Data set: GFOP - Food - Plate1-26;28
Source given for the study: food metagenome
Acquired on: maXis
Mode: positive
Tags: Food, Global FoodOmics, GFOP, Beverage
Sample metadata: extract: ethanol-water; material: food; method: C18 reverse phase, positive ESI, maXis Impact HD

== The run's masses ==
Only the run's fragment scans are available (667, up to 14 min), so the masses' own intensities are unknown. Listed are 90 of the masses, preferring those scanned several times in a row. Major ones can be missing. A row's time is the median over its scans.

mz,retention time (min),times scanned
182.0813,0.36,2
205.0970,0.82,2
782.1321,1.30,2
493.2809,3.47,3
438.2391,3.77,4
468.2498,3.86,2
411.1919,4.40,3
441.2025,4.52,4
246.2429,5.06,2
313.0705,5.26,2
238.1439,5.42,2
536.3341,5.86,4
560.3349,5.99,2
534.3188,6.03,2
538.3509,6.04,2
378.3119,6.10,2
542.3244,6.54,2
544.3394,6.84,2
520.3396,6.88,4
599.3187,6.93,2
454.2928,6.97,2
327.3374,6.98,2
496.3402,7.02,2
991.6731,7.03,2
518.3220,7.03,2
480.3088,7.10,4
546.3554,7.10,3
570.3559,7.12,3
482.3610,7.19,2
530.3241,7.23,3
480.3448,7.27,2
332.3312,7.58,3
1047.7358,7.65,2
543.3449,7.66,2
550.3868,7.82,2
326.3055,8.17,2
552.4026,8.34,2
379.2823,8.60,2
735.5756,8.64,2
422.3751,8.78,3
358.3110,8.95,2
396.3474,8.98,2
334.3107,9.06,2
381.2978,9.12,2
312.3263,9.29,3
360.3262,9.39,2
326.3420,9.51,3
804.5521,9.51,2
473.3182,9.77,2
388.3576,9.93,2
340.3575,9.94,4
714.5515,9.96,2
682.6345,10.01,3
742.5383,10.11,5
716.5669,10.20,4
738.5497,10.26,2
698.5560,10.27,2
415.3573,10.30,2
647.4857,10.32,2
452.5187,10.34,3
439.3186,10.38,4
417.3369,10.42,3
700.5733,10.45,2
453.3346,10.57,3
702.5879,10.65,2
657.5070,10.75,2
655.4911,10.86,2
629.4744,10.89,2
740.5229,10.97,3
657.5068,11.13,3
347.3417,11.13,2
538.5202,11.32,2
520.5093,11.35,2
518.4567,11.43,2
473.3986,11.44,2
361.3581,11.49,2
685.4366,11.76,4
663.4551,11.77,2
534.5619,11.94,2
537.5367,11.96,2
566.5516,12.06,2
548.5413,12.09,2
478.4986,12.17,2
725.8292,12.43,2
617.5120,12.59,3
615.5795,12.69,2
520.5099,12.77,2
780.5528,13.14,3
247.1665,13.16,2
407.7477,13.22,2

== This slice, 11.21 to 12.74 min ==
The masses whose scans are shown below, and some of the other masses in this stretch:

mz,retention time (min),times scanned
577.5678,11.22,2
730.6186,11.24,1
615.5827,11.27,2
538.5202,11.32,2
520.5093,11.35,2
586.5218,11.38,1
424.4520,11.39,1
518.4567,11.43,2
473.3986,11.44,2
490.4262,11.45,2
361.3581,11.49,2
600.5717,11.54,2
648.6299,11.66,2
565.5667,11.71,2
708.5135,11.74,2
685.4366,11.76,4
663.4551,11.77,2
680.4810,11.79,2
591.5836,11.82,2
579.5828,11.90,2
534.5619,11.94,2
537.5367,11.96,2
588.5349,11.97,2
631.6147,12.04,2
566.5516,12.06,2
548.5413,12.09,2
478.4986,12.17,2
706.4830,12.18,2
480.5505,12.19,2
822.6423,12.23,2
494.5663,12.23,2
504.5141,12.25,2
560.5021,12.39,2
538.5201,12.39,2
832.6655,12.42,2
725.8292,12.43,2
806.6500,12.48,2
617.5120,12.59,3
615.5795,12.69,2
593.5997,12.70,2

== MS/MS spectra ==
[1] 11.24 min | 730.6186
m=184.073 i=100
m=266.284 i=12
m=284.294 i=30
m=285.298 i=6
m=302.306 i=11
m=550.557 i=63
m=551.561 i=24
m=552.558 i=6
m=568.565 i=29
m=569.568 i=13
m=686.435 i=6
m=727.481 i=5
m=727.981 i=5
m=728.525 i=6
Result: Mass differences fit C6H10O5 to 568.565, C6H12O6 to 550.557.

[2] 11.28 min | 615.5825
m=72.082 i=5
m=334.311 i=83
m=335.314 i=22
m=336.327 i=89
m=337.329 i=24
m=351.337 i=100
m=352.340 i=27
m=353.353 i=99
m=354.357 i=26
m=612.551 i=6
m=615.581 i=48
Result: Ion C40H75N2O2+, likely [M+H]+ of C40H74N2O2; structure open. Confidence 0.96. Class: Fatty Acyls.
Ranked candidates for C40H74N2O2 [M+H]+:
  CCCCCC=CCC=CCCCCCCCC(=O)NCCCCNC(=O)CCCCCCCC=CCCCCCCCC (in silico): 0.18
  CCCCCC=CCC=CCCCCCCCC(=O)NCC(C)CNC(=O)CCCCCCCC=CCCCCCCCC (in silico): 0.05
  something else: 0.77
Peak formulas, by exact mass:
  615.581 precursor
  353.353 C22H45N2O+
  351.337 C22H43N2O+
  336.327 C22H42NO+
  334.311 C22H40NO+

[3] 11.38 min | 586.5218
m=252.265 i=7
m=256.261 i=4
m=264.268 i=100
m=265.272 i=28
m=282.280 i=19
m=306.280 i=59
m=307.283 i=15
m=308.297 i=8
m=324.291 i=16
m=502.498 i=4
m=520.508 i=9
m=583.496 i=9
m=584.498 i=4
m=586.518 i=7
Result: Ion C38H68NO3+, likely [M+H]+ of C38H67NO3; structure open. Confidence 0.93. Class: Sphingolipids.
Peak formulas, by exact mass:
  586.518 precursor
  520.508 C34H66NO2+
  502.498 C34H64NO+
  324.291 C20H38NO2+
  306.280 C20H36NO+
  282.280 C18H36NO+
  264.268 C18H34N+

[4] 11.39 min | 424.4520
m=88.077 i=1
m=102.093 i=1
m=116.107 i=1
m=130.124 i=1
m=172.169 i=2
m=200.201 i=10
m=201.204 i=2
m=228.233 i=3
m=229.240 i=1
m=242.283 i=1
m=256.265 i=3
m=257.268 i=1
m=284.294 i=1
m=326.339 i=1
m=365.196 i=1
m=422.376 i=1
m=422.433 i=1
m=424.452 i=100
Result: Ion C28H58NO+, likely [M+H]+ of C28H57NO; structure open. Confidence 0.96. Class: Fatty Acyls.
Ranked candidates for C28H57NO [M+H]+:
  N-hexadecyldodecanamide, CCCCCCCCCCCCCCCCNC(=O)CCCCCCCCCCC: 0.46
  N-dodecylhexadecanamide, CCCCCCCCCCCCCCCC(=O)NCCCCCCCCCCCC: 0.14
  N-octadecyldecanamide, CCCCCCCCCCCCCCCCCCNC(=O)CCCCCCCCC: 0.07
  N-octylicosanamide, CCCCCCCCCCCCCCCCCCCC(=O)NCCCCCCCC: 0.04
  N-tetradecyltetradecanamide, CCCCCCCCCCCCCCNC(=O)CCCCCCCCCCCCC: 0.03
  something else: 0.26
Peak formulas, by exact mass:
  424.452 precursor
  256.265 C16H34NO+
  228.233 C14H30NO+
  200.201 C12H26NO+
  172.169 C10H22NO+
  130.124 C7H16NO+
  116.107 C6H14NO+
  88.077 C4H10NO+

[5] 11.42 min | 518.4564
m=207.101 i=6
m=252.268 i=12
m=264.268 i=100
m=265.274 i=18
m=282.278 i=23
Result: Composition C33H60NO3+; not identified further. Confidence 0.92.
Ranked candidates for C33H59NO3 [M+H]+:
  CCCCCCCCCCCCCC=CC(O)C(CO)NC(=O)C=C(C)CCC=C(C)CCC=C(C)C: 0.11
  something else: 0.89
Peak formulas, by exact mass:
  264.268 C18H34N+

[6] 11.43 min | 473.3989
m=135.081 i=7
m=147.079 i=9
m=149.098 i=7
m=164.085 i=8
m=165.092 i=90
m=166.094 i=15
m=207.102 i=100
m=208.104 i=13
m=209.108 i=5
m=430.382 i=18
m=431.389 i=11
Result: [M+H]+ of C31H52O3: alpha-TOCHOPHERYL ACETATE, CC(=O)Oc1c(C)c(C)c2c(c1C)CCC(C)(CCCC(C)CCCC(C)CCCC(C)C)O2, or an isomer much like it. Confidence 0.99. Class: Prenol lipids.
Ranked candidates for C31H52O3 [M+H]+:
  alpha-TOCHOPHERYL ACETATE, CC(=O)Oc1c(C)c(C)c2c(c1C)CCC(C)(CCCC(C)CCCC(C)CCCC(C)C)O2: 0.40
  Cc1c(C)c2c(c(C)c1OCC=O)CCC(C)(CCCC(C)CCCC(C)CCCC(C)C)O2: 0.13
  CCC1COc2c(C)c(C)c(OC(C)=O)c(C)c2C1CCC(C)CCCC(C)CCCC(C)C: 0.09
  CC(=O)Oc1c(C)c(C)c2c(c1C)CC(C)(C)C(CCC(C)CCCC(C)CCCC(C)C)O2: 0.06
  something else: 0.32
Peak formulas, by exact mass:
  431.389 C29H51O2+
  430.382 C29H50O2+•
  207.102 C12H15O3+
  165.092 C10H13O2+
  135.081 C9H11O+

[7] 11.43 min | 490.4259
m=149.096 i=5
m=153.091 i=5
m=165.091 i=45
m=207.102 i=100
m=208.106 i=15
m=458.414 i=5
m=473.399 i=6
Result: Appears at about the same time as scan 6, and together they fit one molecule, C31H52O3, as [M+H]+ there and [M+NH4]+ here. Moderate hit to alpha-TOCHOPHERYL ACETATE, CC(=O)Oc1c(C)c(C)c2c(c1C)CCC(C)(CCCC(C)CCCC(C)CCCC(C)C)O2; C31H52O3 as [M+NH4]+. The formula is firmer than the structure. Chain isomers are possible. Belongs to Prenol lipids.
Peak formulas, by exact mass:
  207.102 C12H15O3+
  165.091 C10H13O2+
  153.091 C9H13O2+
  149.096 C10H13O+

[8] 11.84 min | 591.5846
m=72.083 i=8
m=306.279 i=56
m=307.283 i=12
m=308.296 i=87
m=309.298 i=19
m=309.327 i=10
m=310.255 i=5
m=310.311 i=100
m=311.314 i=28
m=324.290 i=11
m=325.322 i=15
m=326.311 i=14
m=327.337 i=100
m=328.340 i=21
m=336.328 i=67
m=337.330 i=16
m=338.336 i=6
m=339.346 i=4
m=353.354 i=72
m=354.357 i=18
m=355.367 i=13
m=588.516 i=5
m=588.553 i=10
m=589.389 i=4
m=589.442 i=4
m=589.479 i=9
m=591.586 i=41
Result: Ion C38H75N2O2+, likely [M+H]+ of C38H74N2O2; structure open. Confidence 0.87.
Peak formulas, by exact mass:
  591.586 precursor
  353.354 C22H45N2O+
  336.328 C22H42NO+
  327.337 C20H43N2O+
  325.322 C20H41N2O+
  324.290 C20H38NO2+
  310.311 C20H40NO+
  309.327 C20H41N2+
  308.296 C20H38NO+
  306.279 C20H36NO+

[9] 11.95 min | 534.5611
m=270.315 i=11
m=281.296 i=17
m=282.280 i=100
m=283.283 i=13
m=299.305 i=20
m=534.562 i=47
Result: Tentative formulas, best first: C36H72NO+, score 0.55.

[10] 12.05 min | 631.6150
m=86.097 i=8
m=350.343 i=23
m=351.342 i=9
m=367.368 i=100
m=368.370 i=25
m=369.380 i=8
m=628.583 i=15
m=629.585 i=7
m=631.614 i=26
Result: Tentatively N-[5-[[(Z)-octadec-9-enoyl]amino]pentyl]octadec-9-enamide, CCCCCCCCC=CCCCCCCCC(=O)NCCCCCNC(=O)CCCCCCCC=CCCCCCCCC or a related isomer (C41H78N2O2, [M+H]+). Confidence 0.62. Class: Fatty Acyls.
Peak formulas, by exact mass:
  631.614 precursor
  367.368 C23H47N2O+
  350.343 C23H44NO+
  86.097 C5H12N+

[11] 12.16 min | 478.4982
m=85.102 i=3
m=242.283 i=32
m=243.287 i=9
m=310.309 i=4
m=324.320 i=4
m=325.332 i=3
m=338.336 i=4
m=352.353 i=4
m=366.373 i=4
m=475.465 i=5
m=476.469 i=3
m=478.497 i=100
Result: Composition C32H64NO+; not identified further. A better scan would help confirm this.

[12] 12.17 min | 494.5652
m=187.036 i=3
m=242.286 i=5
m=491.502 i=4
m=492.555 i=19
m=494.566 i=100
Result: Likely inorganic or metal-containing ion. Confidence 0.65.

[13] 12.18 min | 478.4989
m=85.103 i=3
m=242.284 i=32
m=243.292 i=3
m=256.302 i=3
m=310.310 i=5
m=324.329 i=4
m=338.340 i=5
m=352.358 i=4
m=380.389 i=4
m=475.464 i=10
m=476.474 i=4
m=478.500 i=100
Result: Ion C32H64NO+, likely [M+H]+ of C32H63NO; structure open. Confidence 0.72.
Peak formulas, by exact mass:
  478.500 precursor
  380.389 C25H50NO+
  352.358 C23H46NO+
  242.284 C16H36N+

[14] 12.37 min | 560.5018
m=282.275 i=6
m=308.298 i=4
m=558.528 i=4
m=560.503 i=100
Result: Tentative composition C36H66NO3+. A better scan would help confirm this.

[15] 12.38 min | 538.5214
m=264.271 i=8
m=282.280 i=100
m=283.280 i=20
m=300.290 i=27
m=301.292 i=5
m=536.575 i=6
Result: Tentative formulas, best first: C34H68NO3+, score 0.45.

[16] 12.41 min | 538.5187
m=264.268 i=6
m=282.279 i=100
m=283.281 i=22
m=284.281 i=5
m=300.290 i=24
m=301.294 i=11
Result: Ion C34H68NO3+, likely [M+H]+ of C34H67NO3; structure open.

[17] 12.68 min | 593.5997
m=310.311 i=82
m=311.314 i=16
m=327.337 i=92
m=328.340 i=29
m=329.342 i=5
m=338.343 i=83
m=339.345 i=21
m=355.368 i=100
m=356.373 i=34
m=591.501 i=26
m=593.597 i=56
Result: Tentatively CCCCCCCCCCCCCCCCCC(=O)NCCNC(=O)CCCCCCCCCCCCCCCCC or a related isomer (C38H76N2O2, [M+H]+). Confidence 0.57.
Peak formulas, by exact mass:
  593.597 precursor
  355.368 C22H47N2O+
  338.343 C22H44NO+
  327.337 C20H43N2O+
  310.311 C20H40NO+

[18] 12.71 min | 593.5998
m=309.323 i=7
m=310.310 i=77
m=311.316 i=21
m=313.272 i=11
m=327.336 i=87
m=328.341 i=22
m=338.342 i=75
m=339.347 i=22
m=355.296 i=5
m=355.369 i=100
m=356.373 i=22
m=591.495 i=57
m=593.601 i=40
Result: Tentative composition C38H77N2O2+. The call may need more than this one scan. Confidence 0.62.
Ranked candidates for C38H76N2O2 [M+H]+:
  CCCCCCCCCCCCCCCCCC(=O)NCCNC(=O)CCCCCCCCCCCCCCCCC: 0.39
  something else: 0.61
Peak formulas, by exact mass:
  593.601 precursor
  355.369 C22H47N2O+
  338.342 C22H44NO+
  310.310 C20H40NO+

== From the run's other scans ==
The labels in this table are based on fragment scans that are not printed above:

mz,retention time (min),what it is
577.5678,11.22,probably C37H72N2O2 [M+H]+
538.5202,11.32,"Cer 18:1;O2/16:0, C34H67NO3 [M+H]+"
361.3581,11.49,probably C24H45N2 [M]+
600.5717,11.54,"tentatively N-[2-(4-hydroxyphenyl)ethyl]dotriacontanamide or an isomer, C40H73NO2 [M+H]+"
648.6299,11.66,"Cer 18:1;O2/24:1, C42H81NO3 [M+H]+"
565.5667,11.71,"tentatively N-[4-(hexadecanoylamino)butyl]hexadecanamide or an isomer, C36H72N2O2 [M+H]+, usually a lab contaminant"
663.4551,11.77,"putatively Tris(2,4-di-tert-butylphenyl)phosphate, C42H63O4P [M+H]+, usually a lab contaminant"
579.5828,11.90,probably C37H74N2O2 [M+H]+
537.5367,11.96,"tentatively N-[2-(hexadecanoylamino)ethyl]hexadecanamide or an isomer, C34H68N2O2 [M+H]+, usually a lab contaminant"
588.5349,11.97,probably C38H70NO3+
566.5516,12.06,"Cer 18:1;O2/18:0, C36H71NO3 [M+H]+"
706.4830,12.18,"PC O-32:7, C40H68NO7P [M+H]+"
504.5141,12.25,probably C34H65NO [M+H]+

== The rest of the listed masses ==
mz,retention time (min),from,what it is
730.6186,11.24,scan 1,unlabelled
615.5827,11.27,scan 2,probably C40H74N2O2 [M+H]+
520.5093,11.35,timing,probably [M+H-H2O]+ of the molecule that gives 538.5202 (Cer 18:1;O2/16:0)
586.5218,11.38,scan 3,probably C38H67NO3 [M+H]+
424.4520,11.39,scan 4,probably C28H57NO [M+H]+
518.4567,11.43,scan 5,C33H60NO3+
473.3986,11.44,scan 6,"alpha-TOCHOPHERYL ACETATE or an isomer, C31H52O3 [M+H]+"
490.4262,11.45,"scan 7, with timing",probably [M+NH4]+ of the molecule that gives 473.3986 (alpha-TOCHOPHERYL ACETATE or an isomer)
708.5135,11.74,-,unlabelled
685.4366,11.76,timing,"probably [M+Na]+ of the molecule that gives 663.4551 (putatively Tris(2,4-di-tert-butylphenyl)phosphate), usually a lab contaminant"
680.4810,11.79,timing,"probably [M+NH4]+ of the molecule that gives 663.4551 (putatively Tris(2,4-di-tert-butylphenyl)phosphate), usually a lab contaminant"
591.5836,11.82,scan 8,probably C38H74N2O2 [M+H]+
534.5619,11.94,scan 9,unlabelled
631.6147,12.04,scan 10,"tentatively N-[5-[[(Z)-octadec-9-enoyl]amino]pentyl]octadec-9-enamide or an isomer, C41H78N2O2 [M+H]+, usually a lab contaminant"
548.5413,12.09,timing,probably [M+H-H2O]+ of the molecule that gives 566.5516 (Cer 18:1;O2/18:0)
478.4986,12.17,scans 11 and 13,probably C32H63NO [M+H]+
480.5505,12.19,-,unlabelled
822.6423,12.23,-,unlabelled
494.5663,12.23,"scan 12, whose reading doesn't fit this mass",unlabelled
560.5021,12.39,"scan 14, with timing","tentatively C36H66NO3+, though it may just be [M+Na]+ of the molecule that gives 538.5201 (C34H67NO3)"
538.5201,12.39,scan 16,probably C34H67NO3 [M+H]+
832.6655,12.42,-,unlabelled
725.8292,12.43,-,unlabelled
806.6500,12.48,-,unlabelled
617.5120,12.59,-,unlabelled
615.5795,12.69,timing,"probably [M+Na]+ of the molecule that gives 593.5997 (C38H76N2O2), usually a lab contaminant"
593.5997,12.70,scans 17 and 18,"tentatively CCCCCCCCCCCCCCCCCC(=O)NCCNC(=O)CCCCCCCCCCCCCCCCC or an isomer, C38H76N2O2 [M+H]+, usually a lab contaminant"

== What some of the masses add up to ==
- At 11.32 min, 2 masses probably come from one molecule, Cer 18:1;O2/16:0 (C34H67NO3): 538.5202 [M+H]+ and 520.5093 [M+H-H2O]+.
- At 11.44 min, 2 masses probably come from one molecule, alpha-TOCHOPHERYL ACETATE or an isomer (C31H52O3): 473.3986 [M+H]+ and 490.4262 [M+NH4]+.
- At 11.77 min, 3 masses probably come from one molecule, putatively Tris(2,4-di-tert-butylphenyl)phosphate (C42H63O4P), usually a lab contaminant: 663.4551 [M+H]+, 685.4366 [M+Na]+ and 680.4810 [M+NH4]+.
- At 12.06 min, 2 masses probably come from one molecule, Cer 18:1;O2/18:0 (C36H71NO3): 566.5516 [M+H]+ and 548.5413 [M+H-H2O]+.
- At 12.70 min, 2 masses probably come from one molecule, tentatively CCCCCCCCCCCCCCCCCC(=O)NCCNC(=O)CCCCCCCCCCCCCCCCC or an isomer (C38H76N2O2), usually a lab contaminant: 593.5997 [M+H]+ and 615.5795 [M+Na]+.